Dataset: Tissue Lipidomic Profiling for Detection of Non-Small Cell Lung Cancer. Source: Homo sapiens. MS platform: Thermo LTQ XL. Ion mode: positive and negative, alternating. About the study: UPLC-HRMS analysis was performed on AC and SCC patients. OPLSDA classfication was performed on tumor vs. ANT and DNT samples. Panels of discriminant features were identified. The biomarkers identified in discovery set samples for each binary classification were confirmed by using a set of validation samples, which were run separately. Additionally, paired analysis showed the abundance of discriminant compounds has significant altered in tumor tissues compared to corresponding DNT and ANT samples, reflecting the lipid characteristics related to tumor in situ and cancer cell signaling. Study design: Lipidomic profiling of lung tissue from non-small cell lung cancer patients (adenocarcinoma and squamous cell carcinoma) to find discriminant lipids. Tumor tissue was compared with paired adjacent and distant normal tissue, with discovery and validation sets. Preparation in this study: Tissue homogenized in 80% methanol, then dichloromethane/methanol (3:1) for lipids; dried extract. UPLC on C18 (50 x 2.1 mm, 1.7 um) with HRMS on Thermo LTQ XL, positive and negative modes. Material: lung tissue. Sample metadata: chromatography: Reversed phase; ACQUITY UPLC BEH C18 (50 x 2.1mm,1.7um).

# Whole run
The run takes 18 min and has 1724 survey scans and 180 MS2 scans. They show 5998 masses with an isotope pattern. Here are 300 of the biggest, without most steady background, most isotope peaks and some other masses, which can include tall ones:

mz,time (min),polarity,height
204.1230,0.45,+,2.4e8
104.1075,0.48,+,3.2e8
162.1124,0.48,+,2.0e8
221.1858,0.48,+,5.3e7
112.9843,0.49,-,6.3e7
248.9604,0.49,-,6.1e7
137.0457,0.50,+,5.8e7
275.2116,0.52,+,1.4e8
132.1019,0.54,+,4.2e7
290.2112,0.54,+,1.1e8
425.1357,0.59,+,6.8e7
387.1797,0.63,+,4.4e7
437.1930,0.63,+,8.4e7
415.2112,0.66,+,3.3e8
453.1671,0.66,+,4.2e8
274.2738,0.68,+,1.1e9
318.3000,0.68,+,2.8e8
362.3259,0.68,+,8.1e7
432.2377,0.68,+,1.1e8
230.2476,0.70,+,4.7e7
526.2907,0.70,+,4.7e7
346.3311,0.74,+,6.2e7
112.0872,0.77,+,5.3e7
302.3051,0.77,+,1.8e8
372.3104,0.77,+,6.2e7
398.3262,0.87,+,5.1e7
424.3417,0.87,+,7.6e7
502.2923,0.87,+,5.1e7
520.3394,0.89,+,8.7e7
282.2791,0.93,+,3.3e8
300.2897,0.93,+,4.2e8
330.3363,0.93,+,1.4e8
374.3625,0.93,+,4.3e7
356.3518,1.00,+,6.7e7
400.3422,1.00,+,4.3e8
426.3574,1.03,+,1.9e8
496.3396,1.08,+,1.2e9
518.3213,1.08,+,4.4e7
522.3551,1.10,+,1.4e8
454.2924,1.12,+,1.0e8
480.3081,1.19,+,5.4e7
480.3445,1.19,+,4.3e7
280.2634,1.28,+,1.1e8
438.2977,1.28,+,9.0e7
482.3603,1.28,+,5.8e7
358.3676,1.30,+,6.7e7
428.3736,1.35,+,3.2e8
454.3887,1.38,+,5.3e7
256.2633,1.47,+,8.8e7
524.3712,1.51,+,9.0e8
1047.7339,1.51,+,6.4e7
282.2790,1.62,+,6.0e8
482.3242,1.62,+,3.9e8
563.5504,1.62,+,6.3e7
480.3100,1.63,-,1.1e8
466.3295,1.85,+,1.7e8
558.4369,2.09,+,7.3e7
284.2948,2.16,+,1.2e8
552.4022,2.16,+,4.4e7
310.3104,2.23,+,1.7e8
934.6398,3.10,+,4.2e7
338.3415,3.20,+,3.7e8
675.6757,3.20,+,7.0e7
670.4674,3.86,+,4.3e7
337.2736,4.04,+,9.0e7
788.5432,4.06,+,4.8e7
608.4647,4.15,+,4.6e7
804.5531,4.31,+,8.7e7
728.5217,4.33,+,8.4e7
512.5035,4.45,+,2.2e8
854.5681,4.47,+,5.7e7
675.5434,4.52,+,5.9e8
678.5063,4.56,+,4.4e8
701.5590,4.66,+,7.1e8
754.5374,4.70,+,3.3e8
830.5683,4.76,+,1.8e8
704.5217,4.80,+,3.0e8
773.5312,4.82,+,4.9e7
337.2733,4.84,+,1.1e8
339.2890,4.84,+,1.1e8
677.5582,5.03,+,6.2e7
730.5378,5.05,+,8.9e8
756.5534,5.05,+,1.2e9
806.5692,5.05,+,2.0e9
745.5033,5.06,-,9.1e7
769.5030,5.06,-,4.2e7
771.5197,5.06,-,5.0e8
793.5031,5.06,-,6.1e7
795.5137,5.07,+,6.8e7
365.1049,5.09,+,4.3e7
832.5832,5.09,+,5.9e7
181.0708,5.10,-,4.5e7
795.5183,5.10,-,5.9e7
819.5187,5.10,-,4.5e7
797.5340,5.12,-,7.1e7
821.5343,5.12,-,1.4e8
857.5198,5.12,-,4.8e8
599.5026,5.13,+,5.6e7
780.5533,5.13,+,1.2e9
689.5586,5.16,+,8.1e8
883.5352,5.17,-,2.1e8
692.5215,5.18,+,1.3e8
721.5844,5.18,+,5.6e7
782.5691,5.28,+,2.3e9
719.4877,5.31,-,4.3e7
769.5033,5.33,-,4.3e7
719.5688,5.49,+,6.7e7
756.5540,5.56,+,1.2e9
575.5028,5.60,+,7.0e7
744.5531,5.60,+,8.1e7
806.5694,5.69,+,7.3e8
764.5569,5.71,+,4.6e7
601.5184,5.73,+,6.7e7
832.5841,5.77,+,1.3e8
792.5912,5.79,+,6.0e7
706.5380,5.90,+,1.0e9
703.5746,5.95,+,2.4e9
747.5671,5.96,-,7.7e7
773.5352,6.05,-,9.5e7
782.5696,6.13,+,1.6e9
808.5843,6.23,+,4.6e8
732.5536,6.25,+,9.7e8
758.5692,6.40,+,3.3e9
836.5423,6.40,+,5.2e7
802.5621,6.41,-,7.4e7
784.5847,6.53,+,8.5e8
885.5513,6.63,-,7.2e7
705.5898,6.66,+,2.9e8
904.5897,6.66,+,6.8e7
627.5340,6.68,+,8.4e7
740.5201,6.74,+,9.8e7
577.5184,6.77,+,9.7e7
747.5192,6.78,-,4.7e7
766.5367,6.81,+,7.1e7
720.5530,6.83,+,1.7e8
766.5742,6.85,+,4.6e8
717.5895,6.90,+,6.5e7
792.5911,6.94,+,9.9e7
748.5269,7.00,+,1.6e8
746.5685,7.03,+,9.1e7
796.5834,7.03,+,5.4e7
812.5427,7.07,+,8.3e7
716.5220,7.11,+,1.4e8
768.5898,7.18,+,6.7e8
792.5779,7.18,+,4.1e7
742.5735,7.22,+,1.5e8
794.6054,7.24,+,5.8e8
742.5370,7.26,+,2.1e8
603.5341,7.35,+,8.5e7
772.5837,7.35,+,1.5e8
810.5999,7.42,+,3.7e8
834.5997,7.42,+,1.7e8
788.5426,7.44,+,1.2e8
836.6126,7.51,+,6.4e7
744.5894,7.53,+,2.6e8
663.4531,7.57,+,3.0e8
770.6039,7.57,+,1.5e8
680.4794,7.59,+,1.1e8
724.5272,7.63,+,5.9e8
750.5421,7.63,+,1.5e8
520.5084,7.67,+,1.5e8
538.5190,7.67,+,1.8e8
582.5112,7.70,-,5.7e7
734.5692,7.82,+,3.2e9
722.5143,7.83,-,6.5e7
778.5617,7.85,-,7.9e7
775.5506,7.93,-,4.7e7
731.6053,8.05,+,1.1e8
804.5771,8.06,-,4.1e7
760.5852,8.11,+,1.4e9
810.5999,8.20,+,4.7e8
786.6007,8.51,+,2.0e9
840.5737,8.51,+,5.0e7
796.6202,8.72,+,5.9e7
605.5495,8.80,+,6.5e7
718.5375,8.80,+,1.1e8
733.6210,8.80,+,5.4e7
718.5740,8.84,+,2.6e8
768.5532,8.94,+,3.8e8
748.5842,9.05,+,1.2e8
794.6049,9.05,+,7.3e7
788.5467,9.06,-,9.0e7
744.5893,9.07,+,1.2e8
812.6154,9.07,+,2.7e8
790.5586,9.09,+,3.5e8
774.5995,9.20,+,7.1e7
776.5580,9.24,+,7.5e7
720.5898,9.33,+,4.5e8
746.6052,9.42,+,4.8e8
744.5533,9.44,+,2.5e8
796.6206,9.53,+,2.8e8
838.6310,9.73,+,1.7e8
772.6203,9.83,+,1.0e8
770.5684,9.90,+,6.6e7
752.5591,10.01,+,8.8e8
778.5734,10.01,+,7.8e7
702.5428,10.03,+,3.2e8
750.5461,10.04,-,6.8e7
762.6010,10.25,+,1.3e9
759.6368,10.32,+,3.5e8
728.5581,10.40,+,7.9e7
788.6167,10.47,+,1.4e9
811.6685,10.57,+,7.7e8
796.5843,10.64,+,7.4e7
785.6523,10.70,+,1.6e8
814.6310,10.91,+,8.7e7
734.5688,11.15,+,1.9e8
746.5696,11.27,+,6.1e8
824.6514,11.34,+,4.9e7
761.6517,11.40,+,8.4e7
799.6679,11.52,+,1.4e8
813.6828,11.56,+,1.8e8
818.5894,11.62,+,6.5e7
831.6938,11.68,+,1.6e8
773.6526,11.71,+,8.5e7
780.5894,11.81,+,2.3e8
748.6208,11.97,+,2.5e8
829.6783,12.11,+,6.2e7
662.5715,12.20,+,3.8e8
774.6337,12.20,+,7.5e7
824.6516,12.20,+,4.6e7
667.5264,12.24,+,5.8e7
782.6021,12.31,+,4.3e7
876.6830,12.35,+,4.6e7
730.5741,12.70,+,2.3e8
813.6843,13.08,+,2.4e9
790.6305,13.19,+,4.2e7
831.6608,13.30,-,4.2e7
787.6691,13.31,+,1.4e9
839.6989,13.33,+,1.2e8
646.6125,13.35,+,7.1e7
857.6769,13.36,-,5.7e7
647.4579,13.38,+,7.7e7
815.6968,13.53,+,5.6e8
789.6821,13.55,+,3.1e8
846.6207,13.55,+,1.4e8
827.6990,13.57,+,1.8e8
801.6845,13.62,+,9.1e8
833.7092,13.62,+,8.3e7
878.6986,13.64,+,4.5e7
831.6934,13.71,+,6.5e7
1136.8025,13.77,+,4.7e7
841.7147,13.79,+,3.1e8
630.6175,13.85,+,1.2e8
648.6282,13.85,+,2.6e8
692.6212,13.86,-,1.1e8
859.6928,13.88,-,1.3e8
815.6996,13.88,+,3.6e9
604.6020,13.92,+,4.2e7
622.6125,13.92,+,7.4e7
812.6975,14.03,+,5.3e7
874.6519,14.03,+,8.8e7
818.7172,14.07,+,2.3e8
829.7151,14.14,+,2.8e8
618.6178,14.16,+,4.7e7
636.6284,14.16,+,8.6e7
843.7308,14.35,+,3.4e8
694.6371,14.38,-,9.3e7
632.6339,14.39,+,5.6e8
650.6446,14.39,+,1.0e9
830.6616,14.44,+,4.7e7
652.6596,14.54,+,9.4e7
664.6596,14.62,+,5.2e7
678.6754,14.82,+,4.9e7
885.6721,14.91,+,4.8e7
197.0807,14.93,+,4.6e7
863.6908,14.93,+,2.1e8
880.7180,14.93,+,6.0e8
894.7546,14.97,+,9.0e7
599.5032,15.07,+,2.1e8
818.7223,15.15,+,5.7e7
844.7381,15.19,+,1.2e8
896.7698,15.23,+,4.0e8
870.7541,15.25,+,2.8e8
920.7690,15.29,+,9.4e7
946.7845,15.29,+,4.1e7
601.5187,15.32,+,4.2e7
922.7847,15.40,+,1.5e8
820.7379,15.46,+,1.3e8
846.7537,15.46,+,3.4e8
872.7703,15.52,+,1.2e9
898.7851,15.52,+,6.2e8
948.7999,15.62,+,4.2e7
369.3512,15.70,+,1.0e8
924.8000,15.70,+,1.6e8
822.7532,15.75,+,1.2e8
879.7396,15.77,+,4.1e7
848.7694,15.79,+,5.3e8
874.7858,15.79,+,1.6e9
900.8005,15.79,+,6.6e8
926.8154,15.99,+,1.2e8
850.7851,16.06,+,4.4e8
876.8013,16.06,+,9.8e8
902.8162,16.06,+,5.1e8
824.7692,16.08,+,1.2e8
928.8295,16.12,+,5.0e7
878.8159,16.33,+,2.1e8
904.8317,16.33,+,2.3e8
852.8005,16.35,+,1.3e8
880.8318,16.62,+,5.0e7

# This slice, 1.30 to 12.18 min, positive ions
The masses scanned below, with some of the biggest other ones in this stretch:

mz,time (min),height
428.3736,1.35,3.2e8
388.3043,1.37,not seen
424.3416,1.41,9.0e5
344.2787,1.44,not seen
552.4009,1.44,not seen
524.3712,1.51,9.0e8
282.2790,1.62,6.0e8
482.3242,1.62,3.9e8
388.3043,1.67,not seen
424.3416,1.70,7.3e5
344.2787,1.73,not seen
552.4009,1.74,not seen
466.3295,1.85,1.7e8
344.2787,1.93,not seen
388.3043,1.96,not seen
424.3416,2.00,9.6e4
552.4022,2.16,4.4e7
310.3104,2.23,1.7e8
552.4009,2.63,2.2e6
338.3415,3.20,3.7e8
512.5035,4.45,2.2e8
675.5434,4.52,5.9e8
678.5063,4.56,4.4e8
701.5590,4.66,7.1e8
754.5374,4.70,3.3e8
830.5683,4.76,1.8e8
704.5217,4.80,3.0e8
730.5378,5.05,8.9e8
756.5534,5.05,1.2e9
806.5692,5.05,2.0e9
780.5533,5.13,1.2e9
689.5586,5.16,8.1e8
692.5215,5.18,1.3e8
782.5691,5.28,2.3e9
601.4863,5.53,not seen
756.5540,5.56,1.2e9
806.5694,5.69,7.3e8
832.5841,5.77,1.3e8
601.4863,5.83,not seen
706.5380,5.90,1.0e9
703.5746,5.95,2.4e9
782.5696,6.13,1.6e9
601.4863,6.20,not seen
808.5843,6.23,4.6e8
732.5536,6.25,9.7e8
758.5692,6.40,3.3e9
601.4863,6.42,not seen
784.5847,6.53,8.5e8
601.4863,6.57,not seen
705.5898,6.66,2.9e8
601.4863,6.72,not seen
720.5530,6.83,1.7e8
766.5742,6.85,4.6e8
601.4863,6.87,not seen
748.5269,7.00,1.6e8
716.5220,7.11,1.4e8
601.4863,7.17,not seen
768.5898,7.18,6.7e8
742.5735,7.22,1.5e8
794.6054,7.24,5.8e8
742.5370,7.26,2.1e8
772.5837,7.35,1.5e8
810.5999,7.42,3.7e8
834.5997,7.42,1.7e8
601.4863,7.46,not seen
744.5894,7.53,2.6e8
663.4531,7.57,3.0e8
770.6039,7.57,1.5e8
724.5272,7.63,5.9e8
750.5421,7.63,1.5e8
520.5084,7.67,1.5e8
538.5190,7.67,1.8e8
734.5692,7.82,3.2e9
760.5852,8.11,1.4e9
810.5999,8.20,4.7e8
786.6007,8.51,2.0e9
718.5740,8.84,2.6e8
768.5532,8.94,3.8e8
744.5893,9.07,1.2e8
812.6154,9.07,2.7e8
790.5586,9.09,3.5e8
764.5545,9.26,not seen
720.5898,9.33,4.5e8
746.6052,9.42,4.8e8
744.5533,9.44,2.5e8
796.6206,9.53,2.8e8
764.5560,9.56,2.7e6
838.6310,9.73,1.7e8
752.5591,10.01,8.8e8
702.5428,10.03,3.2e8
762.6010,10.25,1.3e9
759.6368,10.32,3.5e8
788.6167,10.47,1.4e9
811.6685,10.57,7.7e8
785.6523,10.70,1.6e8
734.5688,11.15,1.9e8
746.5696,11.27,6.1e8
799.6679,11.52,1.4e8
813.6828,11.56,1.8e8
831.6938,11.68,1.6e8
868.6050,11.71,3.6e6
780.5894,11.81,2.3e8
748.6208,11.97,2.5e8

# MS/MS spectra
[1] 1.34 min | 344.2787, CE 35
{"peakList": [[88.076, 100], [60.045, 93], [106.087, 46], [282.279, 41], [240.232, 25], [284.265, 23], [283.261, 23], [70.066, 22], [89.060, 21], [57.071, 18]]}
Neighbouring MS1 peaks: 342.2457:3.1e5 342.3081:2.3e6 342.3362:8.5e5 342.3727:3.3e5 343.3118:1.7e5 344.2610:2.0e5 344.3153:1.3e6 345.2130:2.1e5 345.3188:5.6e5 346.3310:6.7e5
Tentative composition C19H38NO4+.
Annotated peaks: m/z 60.045 C2H6NO+ | m/z 70.066 C4H8N+ | m/z 88.076 C4H10NO+ | m/z 106.087 C4H12NO2+ | m/z 240.232 C15H30NO+ loss of C4H8O3 | m/z 282.279 C18H36NO+ loss of CH2O3

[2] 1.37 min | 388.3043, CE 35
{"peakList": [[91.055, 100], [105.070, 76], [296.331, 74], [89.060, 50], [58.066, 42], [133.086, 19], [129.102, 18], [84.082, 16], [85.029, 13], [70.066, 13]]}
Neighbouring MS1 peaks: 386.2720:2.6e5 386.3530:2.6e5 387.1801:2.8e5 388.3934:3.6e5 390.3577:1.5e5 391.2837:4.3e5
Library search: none. Ranked ion formulas (unconfirmed): C21H42NO5+, score 0.43. Fragments with one fitting formula: 133.086 C6H13O3+, 129.102 C6H13N2O+, 105.070 C8H9+, 91.055 C7H7+, 85.029 C4H5O2+.

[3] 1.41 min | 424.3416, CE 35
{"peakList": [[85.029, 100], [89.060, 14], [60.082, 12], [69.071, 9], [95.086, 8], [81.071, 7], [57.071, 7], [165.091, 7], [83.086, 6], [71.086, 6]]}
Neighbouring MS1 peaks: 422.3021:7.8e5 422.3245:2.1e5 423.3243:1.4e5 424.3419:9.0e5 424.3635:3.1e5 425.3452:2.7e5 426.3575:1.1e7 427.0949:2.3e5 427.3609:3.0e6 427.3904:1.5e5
Tentative composition C25H46NO4+. This spectrum alone may not be enough to confirm it.
Annotated peaks: m/z 60.082 C3H10N+ | m/z 69.071 C5H9+ | m/z 71.086 C5H11+ | m/z 81.071 C6H9+ | m/z 83.086 C6H11+ | m/z 85.029 C4H5O2+ | m/z 95.086 C7H11+ | m/z 165.091 C10H13O2+

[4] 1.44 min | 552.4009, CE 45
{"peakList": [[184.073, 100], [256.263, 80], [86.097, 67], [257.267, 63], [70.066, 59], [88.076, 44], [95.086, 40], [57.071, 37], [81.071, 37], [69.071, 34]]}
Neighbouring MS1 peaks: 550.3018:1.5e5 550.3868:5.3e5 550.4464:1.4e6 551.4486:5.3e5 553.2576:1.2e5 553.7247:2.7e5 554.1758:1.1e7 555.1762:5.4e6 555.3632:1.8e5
Level 3: LPC 20:0 | C28H58NO7P | [M+H]+.
Annotated peaks: m/z 57.071 C4H9+ | m/z 69.071 C5H9+ | m/z 70.066 C4H8N+ | m/z 81.071 C6H9+ | m/z 86.097 C5H12N+ | m/z 88.076 C4H10NO+ | m/z 95.086 C7H11+ | m/z 184.073 C5H15NO4P+ | m/z 256.263 C16H34NO+

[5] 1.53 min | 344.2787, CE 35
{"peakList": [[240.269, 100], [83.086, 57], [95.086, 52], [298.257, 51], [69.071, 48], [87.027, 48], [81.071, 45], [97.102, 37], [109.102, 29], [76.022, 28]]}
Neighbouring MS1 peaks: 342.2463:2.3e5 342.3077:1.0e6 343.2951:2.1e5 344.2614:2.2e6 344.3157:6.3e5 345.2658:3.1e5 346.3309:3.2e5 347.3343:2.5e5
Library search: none. Formula: undetermined. Fragments with one fitting formula: 109.102 C8H13+, 97.102 C7H13+, 95.086 C7H11+.

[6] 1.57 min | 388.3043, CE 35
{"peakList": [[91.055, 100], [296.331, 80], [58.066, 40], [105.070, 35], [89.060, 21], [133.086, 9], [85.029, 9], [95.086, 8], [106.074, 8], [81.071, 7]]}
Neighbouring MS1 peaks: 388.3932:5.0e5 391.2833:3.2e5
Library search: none. Formula: undetermined. Fragments with one fitting formula: 133.086 C6H13O3+, 105.070 C8H9+, 95.086 C7H11+, 91.055 C7H7+, 89.060 C4H9O2+, 85.029 C4H5O2+.

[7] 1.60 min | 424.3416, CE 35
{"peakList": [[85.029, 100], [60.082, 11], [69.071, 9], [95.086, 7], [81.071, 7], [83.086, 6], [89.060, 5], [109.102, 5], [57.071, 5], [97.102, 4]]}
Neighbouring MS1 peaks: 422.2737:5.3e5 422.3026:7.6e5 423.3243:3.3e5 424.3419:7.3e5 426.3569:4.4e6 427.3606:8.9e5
The ion is C25H46NO4+. Likely class: Fatty Acyls.
Annotated peaks: m/z 60.082 C3H10N+ | m/z 69.071 C5H9+ | m/z 81.071 C6H9+ | m/z 83.086 C6H11+ | m/z 85.029 C4H5O2+ | m/z 95.086 C7H11+ | m/z 97.102 C7H13+ | m/z 109.102 C8H13+

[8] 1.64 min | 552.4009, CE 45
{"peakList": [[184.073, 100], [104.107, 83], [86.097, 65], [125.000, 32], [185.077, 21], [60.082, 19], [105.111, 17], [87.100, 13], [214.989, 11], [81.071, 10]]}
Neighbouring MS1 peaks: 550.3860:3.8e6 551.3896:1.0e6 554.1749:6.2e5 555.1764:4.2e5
lysophosphatidylcholine; LPC 20:0; C28H58NO7P; [M+H]+.
Annotated peaks: m/z 60.082 C3H10N+ | m/z 81.071 C6H9+ | m/z 86.097 C5H12N+ | m/z 104.107 C5H14NO+ | m/z 125.000 C2H6O4P+ | m/z 184.073 C5H15NO4P+

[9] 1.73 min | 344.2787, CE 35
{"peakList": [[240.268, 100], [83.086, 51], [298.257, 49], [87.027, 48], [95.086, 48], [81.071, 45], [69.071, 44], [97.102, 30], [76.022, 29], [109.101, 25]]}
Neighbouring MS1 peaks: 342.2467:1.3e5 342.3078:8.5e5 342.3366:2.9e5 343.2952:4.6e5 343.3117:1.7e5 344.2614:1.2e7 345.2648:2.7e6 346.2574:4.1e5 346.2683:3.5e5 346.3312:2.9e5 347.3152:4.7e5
The ion is C19H38NO4+. A better scan would help confirm this.
Annotated peaks: m/z 69.071 C5H9+ | m/z 81.071 C6H9+ | m/z 83.086 C6H11+ | m/z 95.086 C7H11+ | m/z 97.102 C7H13+ | m/z 109.101 C8H13+ | m/z 240.268 C16H34N+ loss of C3H4O4

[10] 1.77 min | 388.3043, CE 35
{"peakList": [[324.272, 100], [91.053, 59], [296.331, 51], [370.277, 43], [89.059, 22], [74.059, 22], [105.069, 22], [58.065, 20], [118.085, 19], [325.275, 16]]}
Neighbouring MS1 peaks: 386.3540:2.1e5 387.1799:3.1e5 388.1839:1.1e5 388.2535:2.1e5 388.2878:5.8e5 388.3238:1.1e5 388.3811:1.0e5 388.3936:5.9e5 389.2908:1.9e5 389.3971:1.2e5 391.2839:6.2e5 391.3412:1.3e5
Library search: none. Formula: undetermined. Fragments with one fitting formula: 74.059 C3H8NO+, 58.065 C3H8N+.

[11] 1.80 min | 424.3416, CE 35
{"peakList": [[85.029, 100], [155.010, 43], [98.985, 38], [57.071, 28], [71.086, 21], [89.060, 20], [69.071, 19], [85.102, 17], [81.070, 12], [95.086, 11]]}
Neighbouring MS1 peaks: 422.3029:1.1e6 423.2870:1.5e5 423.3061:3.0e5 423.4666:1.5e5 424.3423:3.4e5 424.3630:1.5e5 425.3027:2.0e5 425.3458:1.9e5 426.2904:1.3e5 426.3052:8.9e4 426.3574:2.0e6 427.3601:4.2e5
Tentative composition C25H46NO4+.
Annotated peaks: m/z 57.071 C4H9+ | m/z 69.071 C5H9+ | m/z 71.086 C5H11+ | m/z 81.070 C6H9+ | m/z 85.029 C4H5O2+ | m/z 85.102 C6H13+ | m/z 95.086 C7H11+

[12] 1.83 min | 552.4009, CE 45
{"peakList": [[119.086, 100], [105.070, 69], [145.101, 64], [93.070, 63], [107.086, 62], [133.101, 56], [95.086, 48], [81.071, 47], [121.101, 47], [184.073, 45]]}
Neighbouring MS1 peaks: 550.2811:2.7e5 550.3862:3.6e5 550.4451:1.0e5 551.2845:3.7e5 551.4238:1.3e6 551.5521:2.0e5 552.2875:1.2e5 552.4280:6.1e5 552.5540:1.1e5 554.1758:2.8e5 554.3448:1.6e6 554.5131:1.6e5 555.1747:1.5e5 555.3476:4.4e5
lysophosphatidylcholine; LPC 20:0; C28H58NO7P; [M+H]+. Branching and the place of the chain on the backbone are not determined.
Annotated peaks: m/z 81.071 C6H9+ | m/z 93.070 C7H9+ | m/z 95.086 C7H11+ | m/z 105.070 C8H9+ | m/z 107.086 C8H11+ | m/z 119.086 C9H11+ | m/z 121.101 C9H13+ | m/z 133.101 C10H13+ | m/z 145.101 C11H13+ | m/z 184.073 C5H15NO4P+

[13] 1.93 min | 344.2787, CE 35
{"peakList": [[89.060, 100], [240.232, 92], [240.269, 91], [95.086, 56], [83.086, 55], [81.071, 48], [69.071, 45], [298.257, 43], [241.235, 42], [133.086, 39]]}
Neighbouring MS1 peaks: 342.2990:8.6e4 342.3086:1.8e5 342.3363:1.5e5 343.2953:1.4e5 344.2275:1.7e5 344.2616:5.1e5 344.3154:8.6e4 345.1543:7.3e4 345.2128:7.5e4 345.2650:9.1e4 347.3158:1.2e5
The ion is C19H38NO4+.
Annotated peaks: m/z 69.071 C5H9+ | m/z 81.071 C6H9+ | m/z 83.086 C6H11+ | m/z 95.086 C7H11+ | m/z 240.232 C15H30NO+ loss of C4H8O3 | m/z 240.269 C16H34N+ loss of C3H4O4

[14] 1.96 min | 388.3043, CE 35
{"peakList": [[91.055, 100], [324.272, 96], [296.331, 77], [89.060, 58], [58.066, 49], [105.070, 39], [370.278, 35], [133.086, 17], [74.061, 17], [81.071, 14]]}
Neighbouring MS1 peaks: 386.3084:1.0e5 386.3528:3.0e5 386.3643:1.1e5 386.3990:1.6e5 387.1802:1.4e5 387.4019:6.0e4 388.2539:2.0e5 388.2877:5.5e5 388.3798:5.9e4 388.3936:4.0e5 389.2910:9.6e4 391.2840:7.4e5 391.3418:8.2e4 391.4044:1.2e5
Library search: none. Formula: undetermined. Fragments with one fitting formula: 133.086 C6H13O3+, 105.070 C8H9+, 91.055 C7H7+.

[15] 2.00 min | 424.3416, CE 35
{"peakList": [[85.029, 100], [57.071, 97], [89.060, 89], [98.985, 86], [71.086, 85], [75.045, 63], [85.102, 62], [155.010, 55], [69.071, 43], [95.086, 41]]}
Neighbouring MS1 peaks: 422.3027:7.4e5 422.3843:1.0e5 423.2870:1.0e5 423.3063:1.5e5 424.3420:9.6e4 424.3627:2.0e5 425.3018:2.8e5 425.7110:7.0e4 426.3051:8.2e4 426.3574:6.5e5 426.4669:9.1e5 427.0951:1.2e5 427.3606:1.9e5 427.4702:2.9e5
Tentative composition C25H46NO4+. The spectrum may be mixed.
Annotated peaks: m/z 57.071 C4H9+ | m/z 69.071 C5H9+ | m/z 71.086 C5H11+ | m/z 75.045 C3H7O2+ | m/z 85.029 C4H5O2+ | m/z 85.102 C6H13+ | m/z 95.086 C7H11+

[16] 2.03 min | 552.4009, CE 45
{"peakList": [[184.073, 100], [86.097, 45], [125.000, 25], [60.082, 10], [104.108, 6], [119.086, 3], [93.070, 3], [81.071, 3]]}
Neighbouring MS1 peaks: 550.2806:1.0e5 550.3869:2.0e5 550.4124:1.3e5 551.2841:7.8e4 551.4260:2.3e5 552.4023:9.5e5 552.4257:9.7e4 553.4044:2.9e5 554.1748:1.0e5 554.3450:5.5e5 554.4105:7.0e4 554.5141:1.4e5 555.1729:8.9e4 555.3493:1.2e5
[M+H]+ of LPC 20:0, C28H58NO7P (rule-based lipid annotation).
Annotated peaks: m/z 60.082 C3H10N+ | m/z 86.097 C5H12N+ | m/z 104.108 C5H14NO+ | m/z 125.000 C2H6O4P+ | m/z 184.073 C5H15NO4P+

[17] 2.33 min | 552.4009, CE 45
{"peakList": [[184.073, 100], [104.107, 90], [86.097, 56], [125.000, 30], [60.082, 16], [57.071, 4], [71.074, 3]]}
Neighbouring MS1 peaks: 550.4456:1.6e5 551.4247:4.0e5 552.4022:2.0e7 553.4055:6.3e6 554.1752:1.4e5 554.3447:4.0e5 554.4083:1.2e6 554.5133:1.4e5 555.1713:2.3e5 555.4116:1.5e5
Lipid: LPC 20:0 (C28H58NO7P, [M+H]+). Branching and the place of the chain on the backbone are not determined.
Annotated peaks: m/z 86.097 C5H12N+ | m/z 104.107 C5H14NO+ | m/z 125.000 C2H6O4P+ | m/z 184.073 C5H15NO4P+

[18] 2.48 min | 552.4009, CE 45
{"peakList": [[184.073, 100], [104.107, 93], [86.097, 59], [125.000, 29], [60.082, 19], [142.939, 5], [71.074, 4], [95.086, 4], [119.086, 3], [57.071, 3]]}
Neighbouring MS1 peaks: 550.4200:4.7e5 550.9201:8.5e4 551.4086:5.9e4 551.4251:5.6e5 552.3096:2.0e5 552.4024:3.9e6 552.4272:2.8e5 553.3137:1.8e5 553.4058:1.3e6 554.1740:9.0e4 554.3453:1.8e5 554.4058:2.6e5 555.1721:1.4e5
Level 3: LPC 20:0 | C28H58NO7P | [M+H]+.
Annotated peaks: m/z 60.082 C3H10N+ | m/z 86.097 C5H12N+ | m/z 104.107 C5H14NO+ | m/z 125.000 C2H6O4P+ | m/z 184.073 C5H15NO4P+

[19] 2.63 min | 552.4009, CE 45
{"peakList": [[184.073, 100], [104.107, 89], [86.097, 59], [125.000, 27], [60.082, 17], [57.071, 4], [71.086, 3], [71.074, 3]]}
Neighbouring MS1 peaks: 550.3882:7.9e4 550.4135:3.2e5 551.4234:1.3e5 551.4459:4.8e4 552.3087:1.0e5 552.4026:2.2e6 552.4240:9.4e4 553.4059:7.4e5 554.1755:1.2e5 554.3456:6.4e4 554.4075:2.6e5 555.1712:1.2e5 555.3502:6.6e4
LPC 20:0, C28H58NO7P, [M+H]+; lysophosphatidylcholine by its class-specific fragments.
Annotated peaks: m/z 60.082 C3H10N+ | m/z 86.097 C5H12N+ | m/z 104.107 C5H14NO+ | m/z 125.000 C2H6O4P+ | m/z 184.073 C5H15NO4P+

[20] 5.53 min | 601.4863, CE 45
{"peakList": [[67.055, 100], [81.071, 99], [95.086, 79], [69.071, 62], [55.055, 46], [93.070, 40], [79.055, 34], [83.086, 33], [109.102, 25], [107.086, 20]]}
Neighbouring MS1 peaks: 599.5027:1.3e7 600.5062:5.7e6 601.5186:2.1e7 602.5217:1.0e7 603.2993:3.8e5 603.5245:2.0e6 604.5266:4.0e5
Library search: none. Formula: undetermined. Fragments with one fitting formula: 109.102 C8H13+, 107.086 C8H11+, 95.086 C7H11+, 93.070 C7H9+.

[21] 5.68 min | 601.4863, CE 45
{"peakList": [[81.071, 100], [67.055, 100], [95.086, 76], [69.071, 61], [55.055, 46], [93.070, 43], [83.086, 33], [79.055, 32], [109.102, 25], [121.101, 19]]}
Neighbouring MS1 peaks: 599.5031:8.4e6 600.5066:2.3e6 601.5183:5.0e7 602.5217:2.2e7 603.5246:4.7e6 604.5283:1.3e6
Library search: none. Formula: undetermined. Fragments with one fitting formula: 121.101 C9H13+, 109.102 C8H13+, 95.086 C7H11+, 93.070 C7H9+.

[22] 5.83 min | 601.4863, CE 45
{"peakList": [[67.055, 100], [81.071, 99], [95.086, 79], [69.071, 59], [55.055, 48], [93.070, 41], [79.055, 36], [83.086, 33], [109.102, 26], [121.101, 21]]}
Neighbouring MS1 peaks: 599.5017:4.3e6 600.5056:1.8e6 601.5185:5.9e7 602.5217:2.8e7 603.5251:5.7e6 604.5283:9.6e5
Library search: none. Formula: undetermined. Fragments with one fitting formula: 121.101 C9H13+, 109.102 C8H13+, 95.086 C7H11+, 93.070 C7H9+.

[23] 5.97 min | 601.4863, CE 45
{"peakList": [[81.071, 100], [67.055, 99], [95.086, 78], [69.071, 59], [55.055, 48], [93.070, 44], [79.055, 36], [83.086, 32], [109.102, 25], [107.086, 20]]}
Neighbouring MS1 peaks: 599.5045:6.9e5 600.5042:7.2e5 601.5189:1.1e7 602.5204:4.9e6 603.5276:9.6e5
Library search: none. Formula: undetermined. Fragments with one fitting formula: 109.102 C8H13+, 107.086 C8H11+, 95.086 C7H11+, 93.070 C7H9+.

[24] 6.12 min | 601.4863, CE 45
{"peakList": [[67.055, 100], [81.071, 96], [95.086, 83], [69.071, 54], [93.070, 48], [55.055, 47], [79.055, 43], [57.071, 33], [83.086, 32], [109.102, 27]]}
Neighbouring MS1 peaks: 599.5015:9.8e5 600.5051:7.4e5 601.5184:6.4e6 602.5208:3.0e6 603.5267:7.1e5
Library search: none. Formula: undetermined. Fragments with one fitting formula: 109.102 C8H13+, 95.086 C7H11+, 93.070 C7H9+.

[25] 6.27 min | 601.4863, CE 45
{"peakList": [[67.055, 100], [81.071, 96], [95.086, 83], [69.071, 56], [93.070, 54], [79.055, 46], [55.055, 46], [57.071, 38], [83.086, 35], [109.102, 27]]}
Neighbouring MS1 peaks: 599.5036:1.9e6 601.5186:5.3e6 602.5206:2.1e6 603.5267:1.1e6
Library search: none. Formula: undetermined. Fragments with one fitting formula: 109.102 C8H13+, 95.086 C7H11+, 93.070 C7H9+.

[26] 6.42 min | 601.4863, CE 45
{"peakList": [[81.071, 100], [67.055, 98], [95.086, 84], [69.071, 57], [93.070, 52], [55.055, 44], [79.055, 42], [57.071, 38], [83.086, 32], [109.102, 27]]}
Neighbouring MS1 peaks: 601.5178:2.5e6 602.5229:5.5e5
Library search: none. Formula: undetermined. Fragments with one fitting formula: 109.102 C8H13+, 95.086 C7H11+, 93.070 C7H9+.

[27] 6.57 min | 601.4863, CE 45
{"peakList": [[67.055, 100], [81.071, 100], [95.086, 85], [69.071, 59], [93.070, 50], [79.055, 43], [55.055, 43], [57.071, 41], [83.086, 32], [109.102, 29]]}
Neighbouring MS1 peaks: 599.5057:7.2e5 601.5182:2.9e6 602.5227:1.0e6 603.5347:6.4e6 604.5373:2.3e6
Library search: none. Formula: undetermined. Fragments with one fitting formula: 109.102 C8H13+, 95.086 C7H11+, 93.070 C7H9+.

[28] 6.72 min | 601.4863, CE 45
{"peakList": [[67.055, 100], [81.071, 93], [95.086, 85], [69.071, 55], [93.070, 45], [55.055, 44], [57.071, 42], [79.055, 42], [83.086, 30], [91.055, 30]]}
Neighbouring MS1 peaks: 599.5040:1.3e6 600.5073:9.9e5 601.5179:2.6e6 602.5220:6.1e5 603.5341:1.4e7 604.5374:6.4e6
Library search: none. Formula: undetermined. Fragments with one fitting formula: 95.086 C7H11+, 93.070 C7H9+, 91.055 C7H7+.

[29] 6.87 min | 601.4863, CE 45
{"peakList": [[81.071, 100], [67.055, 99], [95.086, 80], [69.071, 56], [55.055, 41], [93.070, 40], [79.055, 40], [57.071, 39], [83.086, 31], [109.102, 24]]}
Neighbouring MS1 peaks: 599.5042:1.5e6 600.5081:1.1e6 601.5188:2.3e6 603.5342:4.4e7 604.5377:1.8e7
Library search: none. Formula: undetermined. Fragments with one fitting formula: 109.102 C8H13+, 95.086 C7H11+, 93.070 C7H9+.

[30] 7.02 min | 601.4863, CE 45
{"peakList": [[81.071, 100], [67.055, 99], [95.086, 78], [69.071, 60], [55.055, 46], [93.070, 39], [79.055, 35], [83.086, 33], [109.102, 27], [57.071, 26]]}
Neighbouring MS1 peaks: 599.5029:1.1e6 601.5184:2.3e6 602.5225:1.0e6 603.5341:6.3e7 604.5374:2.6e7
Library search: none. Formula: undetermined. Fragments with one fitting formula: 109.102 C8H13+, 95.086 C7H11+, 93.070 C7H9+.

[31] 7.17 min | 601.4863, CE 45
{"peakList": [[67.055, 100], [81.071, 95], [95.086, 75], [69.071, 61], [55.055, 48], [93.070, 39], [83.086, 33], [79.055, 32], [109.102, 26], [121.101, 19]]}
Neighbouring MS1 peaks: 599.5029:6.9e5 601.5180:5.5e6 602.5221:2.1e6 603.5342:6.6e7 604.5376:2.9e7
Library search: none. Formula: undetermined. Fragments with one fitting formula: 121.101 C9H13+, 109.102 C8H13+, 95.086 C7H11+, 93.070 C7H9+.

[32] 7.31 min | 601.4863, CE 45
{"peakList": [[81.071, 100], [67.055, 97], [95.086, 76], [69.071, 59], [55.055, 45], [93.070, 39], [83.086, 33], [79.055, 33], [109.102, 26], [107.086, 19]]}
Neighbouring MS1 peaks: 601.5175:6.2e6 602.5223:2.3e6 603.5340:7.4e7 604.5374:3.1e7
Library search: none. Formula: undetermined. Fragments with one fitting formula: 109.102 C8H13+, 107.086 C8H11+, 95.086 C7H11+, 93.070 C7H9+.

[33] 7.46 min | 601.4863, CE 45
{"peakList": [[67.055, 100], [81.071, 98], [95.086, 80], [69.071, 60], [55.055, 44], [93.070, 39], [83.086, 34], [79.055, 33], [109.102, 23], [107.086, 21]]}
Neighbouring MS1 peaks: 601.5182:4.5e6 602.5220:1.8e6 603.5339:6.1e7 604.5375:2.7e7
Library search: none. Formula: undetermined. Fragments with one fitting formula: 109.102 C8H13+, 107.086 C8H11+, 95.086 C7H11+, 93.070 C7H9+.

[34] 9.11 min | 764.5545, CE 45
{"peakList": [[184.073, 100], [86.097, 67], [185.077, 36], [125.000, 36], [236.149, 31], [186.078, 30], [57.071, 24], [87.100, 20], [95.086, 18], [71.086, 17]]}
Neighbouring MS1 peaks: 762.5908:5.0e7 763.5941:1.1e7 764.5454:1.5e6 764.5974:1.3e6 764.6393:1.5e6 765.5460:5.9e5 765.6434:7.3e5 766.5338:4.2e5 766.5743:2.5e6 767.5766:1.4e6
ether phosphatidylcholine; PC O-36:6; C44H78NO7P; [M+H]+.
Annotated peaks: m/z 71.086 C5H11+ | m/z 86.097 C5H12N+ | m/z 95.086 C7H11+ | m/z 125.000 C2H6O4P+ | m/z 184.073 C5H15NO4P+

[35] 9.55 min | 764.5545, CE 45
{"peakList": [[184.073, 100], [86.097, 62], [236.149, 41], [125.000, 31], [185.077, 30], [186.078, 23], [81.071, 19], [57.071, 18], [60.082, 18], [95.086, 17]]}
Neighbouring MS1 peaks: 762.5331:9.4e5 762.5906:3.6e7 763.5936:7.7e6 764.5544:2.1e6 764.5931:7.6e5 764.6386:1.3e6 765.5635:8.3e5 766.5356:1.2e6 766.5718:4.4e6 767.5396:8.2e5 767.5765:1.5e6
Tentative composition C42H80NNaO7P+. This spectrum alone may not be enough to confirm it.
Annotated peaks: m/z 60.082 C3H10N+ | m/z 81.071 C6H9+ | m/z 86.097 C5H12N+ | m/z 95.086 C7H11+

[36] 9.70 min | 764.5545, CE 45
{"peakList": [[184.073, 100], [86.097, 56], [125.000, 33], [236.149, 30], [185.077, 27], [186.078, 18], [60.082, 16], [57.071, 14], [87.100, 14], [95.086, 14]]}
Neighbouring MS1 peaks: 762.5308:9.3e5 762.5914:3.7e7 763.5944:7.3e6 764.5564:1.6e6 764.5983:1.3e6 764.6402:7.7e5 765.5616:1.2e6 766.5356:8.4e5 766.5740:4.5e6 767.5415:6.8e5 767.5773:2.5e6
Tentative composition C42H80NNaO7P+. This spectrum alone may not be enough to confirm it. The spectrum may be mixed.
Annotated peaks: m/z 60.082 C3H10N+ | m/z 86.097 C5H12N+ | m/z 95.086 C7H11+

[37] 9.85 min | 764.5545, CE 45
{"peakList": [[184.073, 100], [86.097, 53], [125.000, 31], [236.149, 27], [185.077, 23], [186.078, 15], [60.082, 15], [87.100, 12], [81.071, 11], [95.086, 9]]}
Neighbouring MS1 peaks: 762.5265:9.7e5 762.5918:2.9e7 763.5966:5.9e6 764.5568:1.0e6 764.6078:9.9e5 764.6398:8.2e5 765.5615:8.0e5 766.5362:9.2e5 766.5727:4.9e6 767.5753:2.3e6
Likely the lipid PC O-36:6 (C44H78NO7P, [M+H]+). A better scan would help confirm this. The spectrum may be mixed.
Annotated peaks: m/z 60.082 C3H10N+ | m/z 81.071 C6H9+ | m/z 86.097 C5H12N+ | m/z 95.086 C7H11+ | m/z 125.000 C2H6O4P+ | m/z 184.073 C5H15NO4P+

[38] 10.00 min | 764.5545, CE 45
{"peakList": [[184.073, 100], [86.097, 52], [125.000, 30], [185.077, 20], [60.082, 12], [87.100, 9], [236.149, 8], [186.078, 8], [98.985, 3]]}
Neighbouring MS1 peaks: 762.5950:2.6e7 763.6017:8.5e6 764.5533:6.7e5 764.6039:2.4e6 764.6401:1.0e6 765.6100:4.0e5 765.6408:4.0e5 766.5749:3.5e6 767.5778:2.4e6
Likely the lipid PC O-36:6 (C44H78NO7P, [M+H]+). The spectrum may be mixed.
Annotated peaks: m/z 86.097 C5H12N+ | m/z 125.000 C2H6O4P+ | m/z 184.073 C5H15NO4P+

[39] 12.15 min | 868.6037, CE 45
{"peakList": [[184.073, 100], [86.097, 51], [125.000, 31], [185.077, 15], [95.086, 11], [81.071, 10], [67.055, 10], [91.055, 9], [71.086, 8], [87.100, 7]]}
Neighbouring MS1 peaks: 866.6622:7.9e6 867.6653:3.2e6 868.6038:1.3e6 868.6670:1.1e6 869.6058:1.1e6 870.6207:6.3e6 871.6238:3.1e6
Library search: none. Formula: undetermined. Fragments with one fitting formula: 95.086 C7H11+, 91.055 C7H7+.

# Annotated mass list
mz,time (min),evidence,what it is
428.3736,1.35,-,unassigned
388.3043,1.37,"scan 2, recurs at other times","unassigned (perhaps background, or a peak's tail)"
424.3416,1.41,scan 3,tentatively C25H46NO4+
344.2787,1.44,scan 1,"tentatively C19H38NO4+ (not in the survey scan, so doubtful)"
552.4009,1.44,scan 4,"LPC 20:0, C28H58NO7P [M+H]+ (not in the survey scan, so doubtful)"
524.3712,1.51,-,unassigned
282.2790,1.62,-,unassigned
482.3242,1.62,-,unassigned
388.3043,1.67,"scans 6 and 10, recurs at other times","unassigned (perhaps background, or a peak's tail)"
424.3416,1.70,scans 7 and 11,C25H46NO4+
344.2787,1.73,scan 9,"probably C19H38NO4+ (not in the survey scan, so doubtful)"
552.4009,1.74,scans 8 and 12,"LPC 20:0, C28H58NO7P [M+H]+ (not in the survey scan, so doubtful)"
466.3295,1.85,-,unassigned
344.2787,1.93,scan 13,"C19H38NO4+ (not in the survey scan, so doubtful)"
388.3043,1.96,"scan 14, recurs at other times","unassigned (perhaps background, or a peak's tail)"
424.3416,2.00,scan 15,tentatively C25H46NO4+ (the spectrum may be mixed)
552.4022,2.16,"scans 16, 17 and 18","LPC 20:0, C28H58NO7P [M+H]+"
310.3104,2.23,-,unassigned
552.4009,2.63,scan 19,"LPC 20:0, C28H58NO7P [M+H]+"
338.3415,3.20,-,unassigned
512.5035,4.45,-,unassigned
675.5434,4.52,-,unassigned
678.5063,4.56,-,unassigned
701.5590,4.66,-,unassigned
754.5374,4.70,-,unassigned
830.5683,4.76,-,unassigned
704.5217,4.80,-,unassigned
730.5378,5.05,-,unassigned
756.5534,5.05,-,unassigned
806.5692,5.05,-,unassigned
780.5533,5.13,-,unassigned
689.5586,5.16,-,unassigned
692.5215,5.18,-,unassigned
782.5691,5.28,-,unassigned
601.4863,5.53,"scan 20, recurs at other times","unassigned (perhaps background, or a peak's tail)"
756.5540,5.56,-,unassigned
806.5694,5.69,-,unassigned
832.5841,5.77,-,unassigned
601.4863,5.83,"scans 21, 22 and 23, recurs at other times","unassigned (perhaps background, or a peak's tail)"
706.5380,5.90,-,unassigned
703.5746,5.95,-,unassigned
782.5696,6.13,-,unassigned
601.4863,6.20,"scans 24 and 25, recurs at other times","unassigned (perhaps background, or a peak's tail)"
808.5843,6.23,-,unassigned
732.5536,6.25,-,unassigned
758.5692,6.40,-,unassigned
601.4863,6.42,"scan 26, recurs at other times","unassigned (perhaps background, or a peak's tail)"
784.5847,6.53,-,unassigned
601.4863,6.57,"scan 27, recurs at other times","unassigned (perhaps background, or a peak's tail)"
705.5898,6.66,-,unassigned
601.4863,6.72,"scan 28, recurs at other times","unassigned (perhaps background, or a peak's tail)"
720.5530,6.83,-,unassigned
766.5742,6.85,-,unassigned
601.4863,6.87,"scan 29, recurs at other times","unassigned (perhaps background, or a peak's tail)"
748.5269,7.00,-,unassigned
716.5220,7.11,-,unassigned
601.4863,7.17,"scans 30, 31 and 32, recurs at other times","unassigned (perhaps background, or a peak's tail)"
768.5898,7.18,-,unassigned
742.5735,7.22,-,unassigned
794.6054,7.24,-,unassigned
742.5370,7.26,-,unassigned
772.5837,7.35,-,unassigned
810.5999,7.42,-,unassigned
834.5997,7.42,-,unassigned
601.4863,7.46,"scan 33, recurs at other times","unassigned (perhaps background, or a peak's tail)"
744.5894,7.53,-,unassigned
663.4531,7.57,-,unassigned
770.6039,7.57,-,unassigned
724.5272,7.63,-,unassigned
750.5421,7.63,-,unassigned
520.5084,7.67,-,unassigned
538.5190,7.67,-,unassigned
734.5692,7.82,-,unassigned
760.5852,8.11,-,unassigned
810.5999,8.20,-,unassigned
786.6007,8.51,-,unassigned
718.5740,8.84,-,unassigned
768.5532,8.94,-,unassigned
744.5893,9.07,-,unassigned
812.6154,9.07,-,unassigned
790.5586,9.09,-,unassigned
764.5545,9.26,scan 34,"PC O-36:6, C44H78NO7P [M+H]+ (not in the survey scan, so doubtful)"
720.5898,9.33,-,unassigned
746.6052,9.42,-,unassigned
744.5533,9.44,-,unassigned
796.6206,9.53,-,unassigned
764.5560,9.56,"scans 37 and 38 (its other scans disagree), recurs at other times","likely PC O-36:6, C44H78NO7P [M+H]+ (the spectrum may be mixed) (perhaps background, or a peak's tail)"
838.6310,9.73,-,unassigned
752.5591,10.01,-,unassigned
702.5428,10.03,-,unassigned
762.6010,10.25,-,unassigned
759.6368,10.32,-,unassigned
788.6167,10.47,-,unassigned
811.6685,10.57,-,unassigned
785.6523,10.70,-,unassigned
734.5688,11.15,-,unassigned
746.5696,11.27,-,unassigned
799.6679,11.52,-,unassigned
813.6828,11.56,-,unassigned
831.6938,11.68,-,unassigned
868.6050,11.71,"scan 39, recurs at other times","unassigned (perhaps background, or a peak's tail)"
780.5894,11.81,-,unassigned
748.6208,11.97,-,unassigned